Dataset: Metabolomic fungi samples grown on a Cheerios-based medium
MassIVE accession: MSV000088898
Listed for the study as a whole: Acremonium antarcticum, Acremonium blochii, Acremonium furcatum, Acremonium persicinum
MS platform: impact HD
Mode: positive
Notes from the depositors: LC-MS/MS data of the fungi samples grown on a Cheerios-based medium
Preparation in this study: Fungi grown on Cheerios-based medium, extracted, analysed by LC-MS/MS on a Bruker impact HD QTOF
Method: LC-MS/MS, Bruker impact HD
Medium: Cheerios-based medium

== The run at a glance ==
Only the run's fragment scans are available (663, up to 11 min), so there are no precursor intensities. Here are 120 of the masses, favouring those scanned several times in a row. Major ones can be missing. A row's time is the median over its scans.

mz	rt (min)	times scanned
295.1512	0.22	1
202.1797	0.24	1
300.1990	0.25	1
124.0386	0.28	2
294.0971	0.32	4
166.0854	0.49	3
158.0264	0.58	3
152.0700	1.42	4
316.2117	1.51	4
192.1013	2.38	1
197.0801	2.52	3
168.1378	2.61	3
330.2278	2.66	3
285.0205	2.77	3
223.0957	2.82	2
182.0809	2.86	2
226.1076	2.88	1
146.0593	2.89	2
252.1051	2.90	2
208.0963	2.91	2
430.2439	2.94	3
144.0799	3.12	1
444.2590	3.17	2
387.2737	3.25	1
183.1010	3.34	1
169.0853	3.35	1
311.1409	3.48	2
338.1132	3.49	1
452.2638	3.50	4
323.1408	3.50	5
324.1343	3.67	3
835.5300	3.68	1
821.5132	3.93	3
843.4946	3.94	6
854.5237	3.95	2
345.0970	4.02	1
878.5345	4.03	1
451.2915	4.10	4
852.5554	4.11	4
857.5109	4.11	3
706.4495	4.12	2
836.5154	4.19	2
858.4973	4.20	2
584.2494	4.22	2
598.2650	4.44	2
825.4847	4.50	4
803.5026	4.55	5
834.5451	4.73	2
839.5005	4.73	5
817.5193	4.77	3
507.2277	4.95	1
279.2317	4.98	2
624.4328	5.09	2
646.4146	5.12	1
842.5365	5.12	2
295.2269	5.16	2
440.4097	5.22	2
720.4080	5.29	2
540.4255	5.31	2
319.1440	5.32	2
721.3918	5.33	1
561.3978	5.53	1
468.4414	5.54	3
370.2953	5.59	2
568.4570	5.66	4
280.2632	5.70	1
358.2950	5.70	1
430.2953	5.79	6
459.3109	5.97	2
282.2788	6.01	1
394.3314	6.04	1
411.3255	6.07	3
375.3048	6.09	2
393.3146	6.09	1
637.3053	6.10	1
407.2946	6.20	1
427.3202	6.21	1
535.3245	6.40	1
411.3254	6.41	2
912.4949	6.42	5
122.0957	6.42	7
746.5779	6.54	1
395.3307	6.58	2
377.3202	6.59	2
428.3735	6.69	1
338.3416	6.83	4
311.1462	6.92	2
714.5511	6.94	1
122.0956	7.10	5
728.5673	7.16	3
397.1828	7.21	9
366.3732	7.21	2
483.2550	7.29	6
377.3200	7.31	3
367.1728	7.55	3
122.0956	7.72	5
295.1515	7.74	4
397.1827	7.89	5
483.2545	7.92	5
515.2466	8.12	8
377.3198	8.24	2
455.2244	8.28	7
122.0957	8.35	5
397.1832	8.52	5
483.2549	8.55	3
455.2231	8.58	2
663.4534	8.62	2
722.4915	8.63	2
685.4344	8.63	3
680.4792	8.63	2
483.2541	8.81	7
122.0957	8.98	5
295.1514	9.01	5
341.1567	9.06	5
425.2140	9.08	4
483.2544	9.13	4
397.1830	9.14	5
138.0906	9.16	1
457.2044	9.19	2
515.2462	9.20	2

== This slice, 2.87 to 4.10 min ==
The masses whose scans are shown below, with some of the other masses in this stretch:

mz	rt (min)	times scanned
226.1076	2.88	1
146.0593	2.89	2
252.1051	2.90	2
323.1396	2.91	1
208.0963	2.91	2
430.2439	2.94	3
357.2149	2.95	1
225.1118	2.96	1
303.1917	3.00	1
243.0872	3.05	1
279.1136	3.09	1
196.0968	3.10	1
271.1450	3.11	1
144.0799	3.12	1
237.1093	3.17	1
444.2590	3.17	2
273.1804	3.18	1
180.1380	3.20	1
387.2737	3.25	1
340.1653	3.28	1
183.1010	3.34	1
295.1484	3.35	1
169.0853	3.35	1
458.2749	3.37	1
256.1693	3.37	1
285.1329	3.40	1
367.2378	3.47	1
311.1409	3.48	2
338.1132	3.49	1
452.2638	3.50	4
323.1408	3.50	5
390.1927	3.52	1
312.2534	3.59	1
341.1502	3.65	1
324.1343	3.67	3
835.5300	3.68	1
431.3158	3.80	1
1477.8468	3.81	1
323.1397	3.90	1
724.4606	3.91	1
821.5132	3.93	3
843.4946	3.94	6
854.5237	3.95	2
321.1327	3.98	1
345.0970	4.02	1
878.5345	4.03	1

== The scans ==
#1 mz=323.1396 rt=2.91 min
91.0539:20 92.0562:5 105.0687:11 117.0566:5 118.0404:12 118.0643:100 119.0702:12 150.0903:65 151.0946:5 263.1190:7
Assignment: Fragments with one fitting formula: 118.0643 C8H8N+, 105.0687 C8H9+, 91.0539 C7H7+. Possible markers: 91.0539 (benzyl or tropylium).

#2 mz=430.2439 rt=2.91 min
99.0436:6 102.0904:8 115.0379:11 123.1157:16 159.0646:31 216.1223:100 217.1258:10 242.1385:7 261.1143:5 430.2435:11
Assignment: [M+H]+ of C21H35NO8, probably COC(=O)CCC(=O)OCCN1C(C)(C)CC(OC(=O)CCC(=O)OC)CC1(C)C.
Peak assignments:
- m/z 99.0436 C5H7O2+
- m/z 102.0904 C5H12NO+
- m/z 115.0379 C5H7O3+ from *C(=O)CCC(=O)OC
- m/z 123.1157 C9H15+
- m/z 159.0646 C7H11O4+ from *CCOC(=O)CCC(=O)OC
- m/z 216.1223 C10H18NO4+
- m/z 242.1385 C12H20NO4+
- m/z 430.2435 C21H36NO8+ (precursor)
Chance of each structure for C21H35NO8 [M+H]+:
- COC(=O)CCC(=O)OCCN1C(C)(C)CC(OC(=O)CCC(=O)OC)CC1(C)C (78%)
- other (22%)

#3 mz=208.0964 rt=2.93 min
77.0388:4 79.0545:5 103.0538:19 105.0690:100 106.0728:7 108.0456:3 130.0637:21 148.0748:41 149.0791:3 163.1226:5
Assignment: Likely formula C11H13NO3 ([M+H]+, ion C11H14NO3+).
Peak assignments:
- m/z 79.0545 C6H7+
- m/z 103.0538 C8H7+
- m/z 105.0690 C8H9+
- m/z 130.0637 C9H8N+ (loss of C2H6O3)
- m/z 148.0748 C9H10NO+ (loss of C2H4O2)
Chance of each structure for C11H13NO3 [M+H]+:
- methyl 2-oxo-2-(2-phenylethylamino)acetate, COC(=O)C(=O)NCCc1ccccc1 (22%)
- 3-oxo-3-(2-phenylethylamino)propanoic acid, O=C(O)CC(=O)NCCc1ccccc1 (in silico) (14%)
- other (64%)

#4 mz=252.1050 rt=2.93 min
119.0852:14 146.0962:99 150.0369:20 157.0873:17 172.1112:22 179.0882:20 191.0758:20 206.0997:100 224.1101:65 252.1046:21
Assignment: Likely formula C13H17NO2S ([M+H]+, ion C13H18NO2S+).
Peak assignments:
- m/z 119.0852 C9H11+
- m/z 146.0962 C10H12N+
- m/z 150.0369 C8H8NS+
- m/z 157.0873 C11H11N+•
- m/z 172.1112 C12H14N+ (loss of CH4O2S)
- m/z 179.0882 C11H15S+ (loss of C2H3NO2)
- m/z 191.0758 C11H13NS+•
- m/z 206.0997 C12H16NS+ (loss of CH2O2)
- m/z 224.1101 C12H18NOS+ (loss of CO)
- m/z 252.1046 C13H18NO2S+ (precursor)

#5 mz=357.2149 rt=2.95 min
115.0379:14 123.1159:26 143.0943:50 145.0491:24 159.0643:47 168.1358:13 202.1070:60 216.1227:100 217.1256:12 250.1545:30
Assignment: Likely magnesium adduct ion: MgC17H34N2O2Cl+.

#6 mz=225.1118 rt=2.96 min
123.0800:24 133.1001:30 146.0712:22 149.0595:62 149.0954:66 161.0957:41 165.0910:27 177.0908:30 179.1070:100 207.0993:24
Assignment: Likely formula C12H16O4 ([M+H]+, ion C12H17O4+). Likely class: Azaphilones.
Peak assignments:
- m/z 133.1001 C10H13+ (loss of C2H4O4)
- m/z 146.0712 C10H10O+•
- m/z 149.0595 C9H9O2+ (loss of C3H8O2)
- m/z 149.0954 C10H13O+ (loss of C2H4O3)
- m/z 161.0957 C11H13O+ (loss of CH2O2 + H2O)
- m/z 165.0910 C10H13O2+ (loss of C2H4O2)
- m/z 177.0908 C11H13O2+ (loss of CH4O2)

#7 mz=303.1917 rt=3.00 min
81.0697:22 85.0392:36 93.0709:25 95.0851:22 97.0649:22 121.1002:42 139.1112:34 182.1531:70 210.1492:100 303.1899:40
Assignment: Fragments with one fitting formula: 121.1002 C9H13+, 97.0649 C6H9O+, 95.0851 C7H11+, 85.0392 C3H5N2O+, 81.0697 C6H9+.

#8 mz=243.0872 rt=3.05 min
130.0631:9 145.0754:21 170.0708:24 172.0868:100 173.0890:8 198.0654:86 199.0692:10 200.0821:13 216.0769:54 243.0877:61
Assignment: Neutral formula C12H10N4O2 ([M+H]+); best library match lumichrome, SMILES Cc1cc2nc3nc(O)nc(O)c3nc2cc1C.
Peak assignments:
- m/z 145.0754 C9H9N2+ (loss of C3H2N2O2)
- m/z 170.0708 C10H8N3+ (loss of C2H3NO2)
- m/z 172.0868 C10H10N3+ (loss of C2HNO2)
- m/z 198.0654 C11H8N3O+ (loss of CH3NO)
- m/z 200.0821 C11H10N3O+ (loss of HNCO)
- m/z 216.0769 C11H10N3O2+ (loss of HCN)
- m/z 243.0877 C12H11N4O2+ (precursor)

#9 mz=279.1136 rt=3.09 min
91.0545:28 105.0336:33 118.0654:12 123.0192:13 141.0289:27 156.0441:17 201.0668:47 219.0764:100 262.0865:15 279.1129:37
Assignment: Precursor loses NH3 to 262.0865, C6H6 to 201.0668. Formula candidates: C14H16FN2O3+ 0.63. The first would be C14H15FN2O3 as [M+H]+. Under C14H16FN2O3+: fragment formulas: 262.0865 C14H13FNO3+, 219.0764 C11H11N2O3+, 201.0668 C8H10FN2O3+, 141.0289 C5H5N2O3+.

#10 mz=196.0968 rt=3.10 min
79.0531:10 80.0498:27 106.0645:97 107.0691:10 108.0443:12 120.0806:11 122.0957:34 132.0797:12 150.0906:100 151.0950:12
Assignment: Ion formula C10H14NO3+; adduct and structure open. Another ion of the same compound would help confirm this.
Peak assignments:
- m/z 79.0531 C6H7+
- m/z 150.0906 C9H12NO+ (loss of CH2O2)

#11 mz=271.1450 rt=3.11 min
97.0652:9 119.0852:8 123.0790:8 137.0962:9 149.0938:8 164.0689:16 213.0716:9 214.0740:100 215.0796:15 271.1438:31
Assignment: [M+H]+ of C16H18N2O2; best candidate, uncertain: Quinolactacin A, CCC(C)C1N=C(O)c2c1n(C)c1ccccc1c2=O. This scan alone may not settle the call.
Peak assignments:
- m/z 97.0652 C6H9O+
- m/z 119.0852 C9H11+
- m/z 137.0962 C9H13O+
- m/z 214.0740 C12H10N2O2+•
- m/z 271.1438 C16H19N2O2+ (precursor)
Chance of each structure for C16H18N2O2 [M+H]+:
- Quinolactacin A, CCC(C)C1N=C(O)c2c1n(C)c1ccccc1c2=O (69%)
- other (31%)

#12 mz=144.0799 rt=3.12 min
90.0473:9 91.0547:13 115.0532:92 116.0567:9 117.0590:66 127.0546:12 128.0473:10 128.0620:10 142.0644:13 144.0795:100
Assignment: Ion formula C10H10N+; adduct and structure open.
Peak assignments:
- m/z 91.0547 C7H7+ (loss of C3H3N)
- m/z 115.0532 C9H7+ (loss of CH3N)
- m/z 127.0546 C10H7+ (loss of NH3)
- m/z 128.0620 C10H8+•
- m/z 144.0795 C10H10N+ (precursor)

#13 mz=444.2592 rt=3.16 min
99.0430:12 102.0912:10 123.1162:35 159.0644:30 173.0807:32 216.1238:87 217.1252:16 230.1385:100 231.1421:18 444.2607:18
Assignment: Tentative composition C22H38NO8+.
Peak assignments:
- m/z 99.0430 C5H7O2+
- m/z 102.0912 C5H12NO+
- m/z 123.1162 C9H15+
- m/z 159.0644 C7H11O4+
- m/z 173.0807 C8H13O4+
- m/z 230.1385 C11H20NO4+
- m/z 444.2607 C22H38NO8+ (precursor)
Chance of each structure for C22H37NO8 [M+H]+:
- CCOC(=O)CCC(=O)OCCN1C(C)(C)CC(OC(=O)CCC(=O)OC)CC1(C)C (in silico) (12%)
- other (88%)

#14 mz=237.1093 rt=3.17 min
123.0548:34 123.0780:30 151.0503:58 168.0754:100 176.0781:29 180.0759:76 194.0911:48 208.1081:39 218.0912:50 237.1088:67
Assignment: Fragments with one fitting formula: 168.0754 C7H10N3O2+. Formula candidates: C9H13N6O2+ 0.13.

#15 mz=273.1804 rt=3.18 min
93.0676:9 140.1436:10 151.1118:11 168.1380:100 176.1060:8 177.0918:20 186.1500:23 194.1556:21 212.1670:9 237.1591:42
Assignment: Precursor loses 2 H2O to 237.1591. Formula candidates: C13H25N2O4+ 0.81. The first would be C13H24N2O4 as [M+H]+. Under C13H25N2O4+: assigned ions: 237.1591 C13H21N2O2+, 176.1060 C11H14NO+, 168.1380 C10H18NO+, 151.1118 C10H15O+, 140.1436 C9H18N+.

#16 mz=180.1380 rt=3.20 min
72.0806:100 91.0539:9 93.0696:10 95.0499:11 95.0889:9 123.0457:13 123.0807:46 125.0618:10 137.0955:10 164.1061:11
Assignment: Ion formula C11H18NO+; adduct and structure open.
Peak assignments:
- m/z 72.0806 C4H10N+
- m/z 91.0539 C7H7+ (loss of C4H11NO)
- m/z 93.0696 C7H9+ (loss of C4H9NO)
- m/z 137.0955 C9H13O+ (loss of C2H5N)
- m/z 164.1061 C10H14NO+ (loss of CH4)

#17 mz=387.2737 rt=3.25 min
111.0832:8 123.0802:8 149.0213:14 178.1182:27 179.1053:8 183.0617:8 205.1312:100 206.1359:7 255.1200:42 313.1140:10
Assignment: Ion formula C20H36N4NaO2+; adduct and structure open. This scan alone may not settle the call.
Peak assignments:
- m/z 179.1053 C11H15O2+
- m/z 205.1312 C10H18N2NaO+

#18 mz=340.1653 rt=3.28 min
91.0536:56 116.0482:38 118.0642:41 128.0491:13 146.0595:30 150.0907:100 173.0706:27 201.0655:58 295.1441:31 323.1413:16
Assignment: Likely formula C19H21N3O3 ([M+H]+, ion C19H22N3O3+).
Peak assignments:
- m/z 91.0536 C7H7+
- m/z 116.0482 C8H6N+
- m/z 118.0642 C8H8N+
- m/z 128.0491 C9H6N+
- m/z 146.0595 C9H8NO+
- m/z 150.0907 C9H12NO+
- m/z 173.0706 C10H9N2O+
- m/z 201.0655 C11H9N2O2+
- m/z 295.1441 C18H19N2O2+ (loss of CH3NO)

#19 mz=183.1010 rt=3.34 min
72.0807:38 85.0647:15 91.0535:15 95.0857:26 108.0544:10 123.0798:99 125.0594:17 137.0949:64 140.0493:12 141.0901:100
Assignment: Likely formula C10H14O3 ([M+H]+, ion C10H15O3+).
Peak assignments:
- m/z 85.0647 C5H9O+ (loss of C5H6O2)
- m/z 91.0535 C7H7+ (loss of C3H8O3)
- m/z 95.0857 C7H11+ (loss of C3H4O3)
- m/z 125.0594 C7H9O2+ (loss of C3H6O)
- m/z 137.0949 C9H13O+ (loss of CH2O2)
- m/z 141.0901 C8H13O2+ (loss of C2H2O)
Chance of each structure for C10H14O3 [M+H]+:
- (5,5-dimethyl-3-oxocyclohexen-1-yl) acetate, CC(=O)OC1=CC(=O)CC(C)(C)C1 (10%)
- (1,4-dimethyl-2-oxocyclohex-3-en-1-yl) acetate, CC(=O)OC1(C)CCC(C)=CC1=O (9%)
- 2-(2-oxopropyl)-3-propan-2-yl-2H-furan-5-one, CC(=O)CC1OC(=O)C=C1C(C)C (4%)
- (6-oxo-2-bicyclo[2.2.1]heptanyl)methyl acetate, CC(=O)OCC1CC2CC(=O)C1C2 (4%)
- other (73%)

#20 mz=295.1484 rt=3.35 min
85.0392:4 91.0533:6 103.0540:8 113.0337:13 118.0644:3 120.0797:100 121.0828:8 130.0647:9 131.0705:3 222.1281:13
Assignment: Fragments with one fitting formula: 130.0647 C9H8N+, 120.0797 C8H10N+, 113.0337 C4H5N2O2+, 103.0540 C8H7+, 91.0533 C7H7+. Possible markers: 120.0797 (phenylalanine immonium).

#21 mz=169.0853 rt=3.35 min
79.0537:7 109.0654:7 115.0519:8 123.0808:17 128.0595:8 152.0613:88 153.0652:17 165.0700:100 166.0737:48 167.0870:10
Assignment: Tentative composition C9H13O3+. This scan alone may not settle the call. Some main peaks are unassigned, so the spectrum may be mixed.

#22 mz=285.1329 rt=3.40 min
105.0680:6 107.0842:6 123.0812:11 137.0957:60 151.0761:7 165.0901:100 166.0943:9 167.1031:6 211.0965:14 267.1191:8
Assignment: Tentative composition C14H21O6+.
Peak assignments:
- m/z 107.0842 C8H11+
- m/z 137.0957 C9H13O+
- m/z 165.0901 C10H13O2+
- m/z 211.0965 C11H15O4+ (loss of C3H6O2)

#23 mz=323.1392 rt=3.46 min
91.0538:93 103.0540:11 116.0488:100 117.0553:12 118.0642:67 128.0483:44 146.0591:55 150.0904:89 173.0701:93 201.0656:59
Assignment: Likely formula C19H18N2O3 ([M+H]+, ion C19H19N2O3+).
Peak assignments:
- m/z 91.0538 C7H7+
- m/z 103.0540 C8H7+
- m/z 116.0488 C8H6N+
- m/z 118.0642 C8H8N+
- m/z 128.0483 C9H6N+
- m/z 146.0591 C9H8NO+
- m/z 150.0904 C9H12NO+
- m/z 173.0701 C10H9N2O+
- m/z 201.0656 C11H9N2O2+
Chance of each structure for C19H18N2O3 [M+H]+:
- COC1(Cc2ccccc2)NC(=O)C(=Cc2ccccc2)NC1=O (in silico) (13%)
- other (87%)

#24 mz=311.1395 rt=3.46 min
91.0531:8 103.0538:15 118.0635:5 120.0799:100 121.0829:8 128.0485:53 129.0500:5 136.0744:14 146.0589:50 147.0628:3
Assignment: Likely formula C18H18N2O3 ([M+H]+, ion C18H19N2O3+).
Peak assignments:
- m/z 91.0531 C7H7+
- m/z 103.0538 C8H7+
- m/z 120.0799 C8H10N+
- m/z 128.0485 C9H6N+
- m/z 136.0744 C8H10NO+
- m/z 146.0589 C9H8NO+

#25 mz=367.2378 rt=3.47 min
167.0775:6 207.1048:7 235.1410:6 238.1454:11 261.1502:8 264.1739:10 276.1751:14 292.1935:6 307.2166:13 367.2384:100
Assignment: [M+H]+ of C23H30N2O2, probably Fumigaclavine C, C=CC(C)(C)c1[nH]c2cccc3c2c1CC1C3C(OC(C)=O)C(C)CN1C.

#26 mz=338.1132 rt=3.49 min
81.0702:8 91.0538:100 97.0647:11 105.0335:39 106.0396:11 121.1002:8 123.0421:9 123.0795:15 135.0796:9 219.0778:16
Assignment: Tentative composition C18H16N3O4+.
Peak assignments:
- m/z 81.0702 C6H9+
- m/z 91.0538 C7H7+
- m/z 97.0647 C6H9O+
- m/z 105.0335 C7H5O+
- m/z 135.0796 C9H11O+
- m/z 219.0778 C14H9N3+•

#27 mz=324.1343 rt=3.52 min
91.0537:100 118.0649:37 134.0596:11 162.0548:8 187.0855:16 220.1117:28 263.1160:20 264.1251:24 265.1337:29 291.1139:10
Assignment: Formula candidates: C18H18N3O3+ 0.87. The first would be C18H17N3O3 as [M+H]+. Under C18H18N3O3+: assigned product ions: 265.1337 C17H17N2O+, 263.1160 C17H15N2O+, 220.1117 C16H14N+, 187.0855 C11H11N2O+, 162.0548 C9H8NO2+, 134.0596 C8H8NO+, 118.0649 C8H8N+, 91.0537 C7H7+.

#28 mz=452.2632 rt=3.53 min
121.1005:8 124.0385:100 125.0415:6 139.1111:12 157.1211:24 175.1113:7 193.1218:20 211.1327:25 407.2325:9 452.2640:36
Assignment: Fragments with one fitting formula: 121.1005 C9H13+.

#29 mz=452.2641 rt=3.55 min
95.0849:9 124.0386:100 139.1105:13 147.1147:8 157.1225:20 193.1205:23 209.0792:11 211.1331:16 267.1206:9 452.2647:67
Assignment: Fragments with one fitting formula: 157.1225 C9H17O2+, 95.0849 C7H11+.

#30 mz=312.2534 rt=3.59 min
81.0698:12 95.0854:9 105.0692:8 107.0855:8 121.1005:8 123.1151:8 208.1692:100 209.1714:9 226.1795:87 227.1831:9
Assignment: Ion formula C18H34NO3+; adduct and structure open.
Peak assignments:
- m/z 81.0698 C6H9+
- m/z 95.0854 C7H11+
- m/z 105.0692 C8H9+
- m/z 107.0855 C8H11+
- m/z 121.1005 C9H13+
- m/z 208.1692 C13H22NO+
- m/z 226.1795 C13H24NO2+ (loss of C5H10O)

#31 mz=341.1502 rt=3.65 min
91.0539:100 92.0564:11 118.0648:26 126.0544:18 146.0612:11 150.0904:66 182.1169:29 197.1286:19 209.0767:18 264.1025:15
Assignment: Tentative composition C19H21N2O4+.
Peak assignments:
- m/z 91.0539 C7H7+
- m/z 118.0648 C8H8N+
- m/z 126.0544 C6H8NO2+
- m/z 150.0904 C9H12NO+
- m/z 182.1169 C10H16NO2+

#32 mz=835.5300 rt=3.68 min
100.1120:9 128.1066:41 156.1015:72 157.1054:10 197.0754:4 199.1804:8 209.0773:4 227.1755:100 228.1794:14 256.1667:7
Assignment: Fragments with one fitting formula: 156.1015 C8H14NO2+, 128.1066 C7H14NO+, 100.1120 C6H14N+.

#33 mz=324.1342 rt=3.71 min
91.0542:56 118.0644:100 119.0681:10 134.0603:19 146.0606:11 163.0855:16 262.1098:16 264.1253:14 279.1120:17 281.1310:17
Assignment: Tentative composition C18H18N3O3+. Another ion of the same compound would help confirm this.
Peak assignments:
- m/z 91.0542 C7H7+
- m/z 118.0644 C8H8N+
- m/z 134.0603 C8H8NO+
- m/z 163.0855 C9H11N2O+
- m/z 262.1098 C17H14N2O+•
- m/z 264.1253 C17H16N2O+•
- m/z 279.1120 C17H15N2O2+ (loss of CH3NO)

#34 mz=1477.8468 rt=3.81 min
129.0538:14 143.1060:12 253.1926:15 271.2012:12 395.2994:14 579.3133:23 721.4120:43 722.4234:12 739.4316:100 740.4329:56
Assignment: Ion formula C78H125O26+; adduct and structure open. Another ion of the same compound would help confirm this. Some main peaks are unassigned, so the spectrum may be mixed.

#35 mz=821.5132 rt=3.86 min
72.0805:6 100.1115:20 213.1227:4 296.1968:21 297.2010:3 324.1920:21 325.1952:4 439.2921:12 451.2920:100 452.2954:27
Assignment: Fragments with one fitting formula: 100.1115 C6H14N+, 72.0805 C4H10N+.

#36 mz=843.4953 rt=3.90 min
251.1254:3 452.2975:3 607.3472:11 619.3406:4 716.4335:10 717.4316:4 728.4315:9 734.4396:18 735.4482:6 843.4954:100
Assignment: Unassigned.

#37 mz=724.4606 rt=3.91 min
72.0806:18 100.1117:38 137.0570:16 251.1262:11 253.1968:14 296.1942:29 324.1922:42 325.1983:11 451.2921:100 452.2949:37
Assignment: Fragments with one fitting formula: 100.1117 C6H14N+, 72.0806 C4H10N+.

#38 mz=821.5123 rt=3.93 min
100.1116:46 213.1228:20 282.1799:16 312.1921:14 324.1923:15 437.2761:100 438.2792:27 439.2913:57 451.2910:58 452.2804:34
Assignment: Fragments with one fitting formula: 100.1116 C6H14N+.

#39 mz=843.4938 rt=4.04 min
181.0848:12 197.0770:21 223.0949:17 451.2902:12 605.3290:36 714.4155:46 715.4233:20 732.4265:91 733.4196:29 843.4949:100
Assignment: Not annotated.

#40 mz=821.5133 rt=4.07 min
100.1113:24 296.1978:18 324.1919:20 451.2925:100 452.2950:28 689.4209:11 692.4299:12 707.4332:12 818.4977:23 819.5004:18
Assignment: Fragments with one fitting formula: 100.1113 C6H14N+.

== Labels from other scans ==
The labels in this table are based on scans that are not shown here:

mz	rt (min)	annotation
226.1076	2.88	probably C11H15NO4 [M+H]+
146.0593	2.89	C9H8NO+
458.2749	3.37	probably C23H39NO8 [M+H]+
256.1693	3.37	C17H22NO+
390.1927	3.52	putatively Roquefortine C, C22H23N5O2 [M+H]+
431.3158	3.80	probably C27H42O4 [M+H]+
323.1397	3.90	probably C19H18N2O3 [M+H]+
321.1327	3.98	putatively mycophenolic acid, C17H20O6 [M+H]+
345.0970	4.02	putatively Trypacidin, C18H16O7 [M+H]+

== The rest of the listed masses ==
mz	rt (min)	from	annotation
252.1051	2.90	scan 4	probably C13H17NO2S [M+H]+
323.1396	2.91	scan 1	unlabelled
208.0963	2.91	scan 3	probably C11H13NO3 [M+H]+
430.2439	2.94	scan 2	likely COC(=O)CCC(=O)OCCN1C(C)(C)CC(OC(=O)CCC(=O)OC)CC1(C)C, C21H35NO8 [M+H]+, usually a lab contaminant
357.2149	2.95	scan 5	probably a magnesium adduct ion
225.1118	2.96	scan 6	probably C12H16O4 [M+H]+
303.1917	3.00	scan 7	unlabelled
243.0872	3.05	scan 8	putatively lumichrome, C12H10N4O2 [M+H]+
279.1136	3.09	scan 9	unlabelled
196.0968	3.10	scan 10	probably C10H14NO3+
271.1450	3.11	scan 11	tentatively Quinolactacin A, C16H18N2O2 [M+H]+
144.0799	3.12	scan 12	C10H10N+
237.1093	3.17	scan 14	unlabelled
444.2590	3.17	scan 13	tentatively C22H38NO8+
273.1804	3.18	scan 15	unlabelled
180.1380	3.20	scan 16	C11H18NO+
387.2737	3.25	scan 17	probably C20H36N4NaO2+
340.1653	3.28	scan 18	probably C19H21N3O3 [M+H]+
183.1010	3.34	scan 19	probably C10H14O3 [M+H]+
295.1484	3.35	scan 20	unlabelled
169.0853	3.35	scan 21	tentatively C9H13O3+ (the spectrum may be mixed)
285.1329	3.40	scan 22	tentatively C14H21O6+
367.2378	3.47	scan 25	likely Fumigaclavine C, C23H30N2O2 [M+H]+
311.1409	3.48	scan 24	probably C18H18N2O3 [M+H]+
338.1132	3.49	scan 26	tentatively C18H16N3O4+
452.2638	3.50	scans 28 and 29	unlabelled
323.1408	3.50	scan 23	probably C19H18N2O3 [M+H]+
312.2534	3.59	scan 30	C18H34NO3+
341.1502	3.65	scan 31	tentatively C19H21N2O4+
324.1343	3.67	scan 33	tentatively C18H18N3O3+
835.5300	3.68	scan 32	unlabelled
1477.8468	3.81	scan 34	probably C78H125O26+ (the spectrum may be mixed)
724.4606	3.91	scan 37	unlabelled
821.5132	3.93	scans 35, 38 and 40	unlabelled
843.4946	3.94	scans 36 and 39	unlabelled
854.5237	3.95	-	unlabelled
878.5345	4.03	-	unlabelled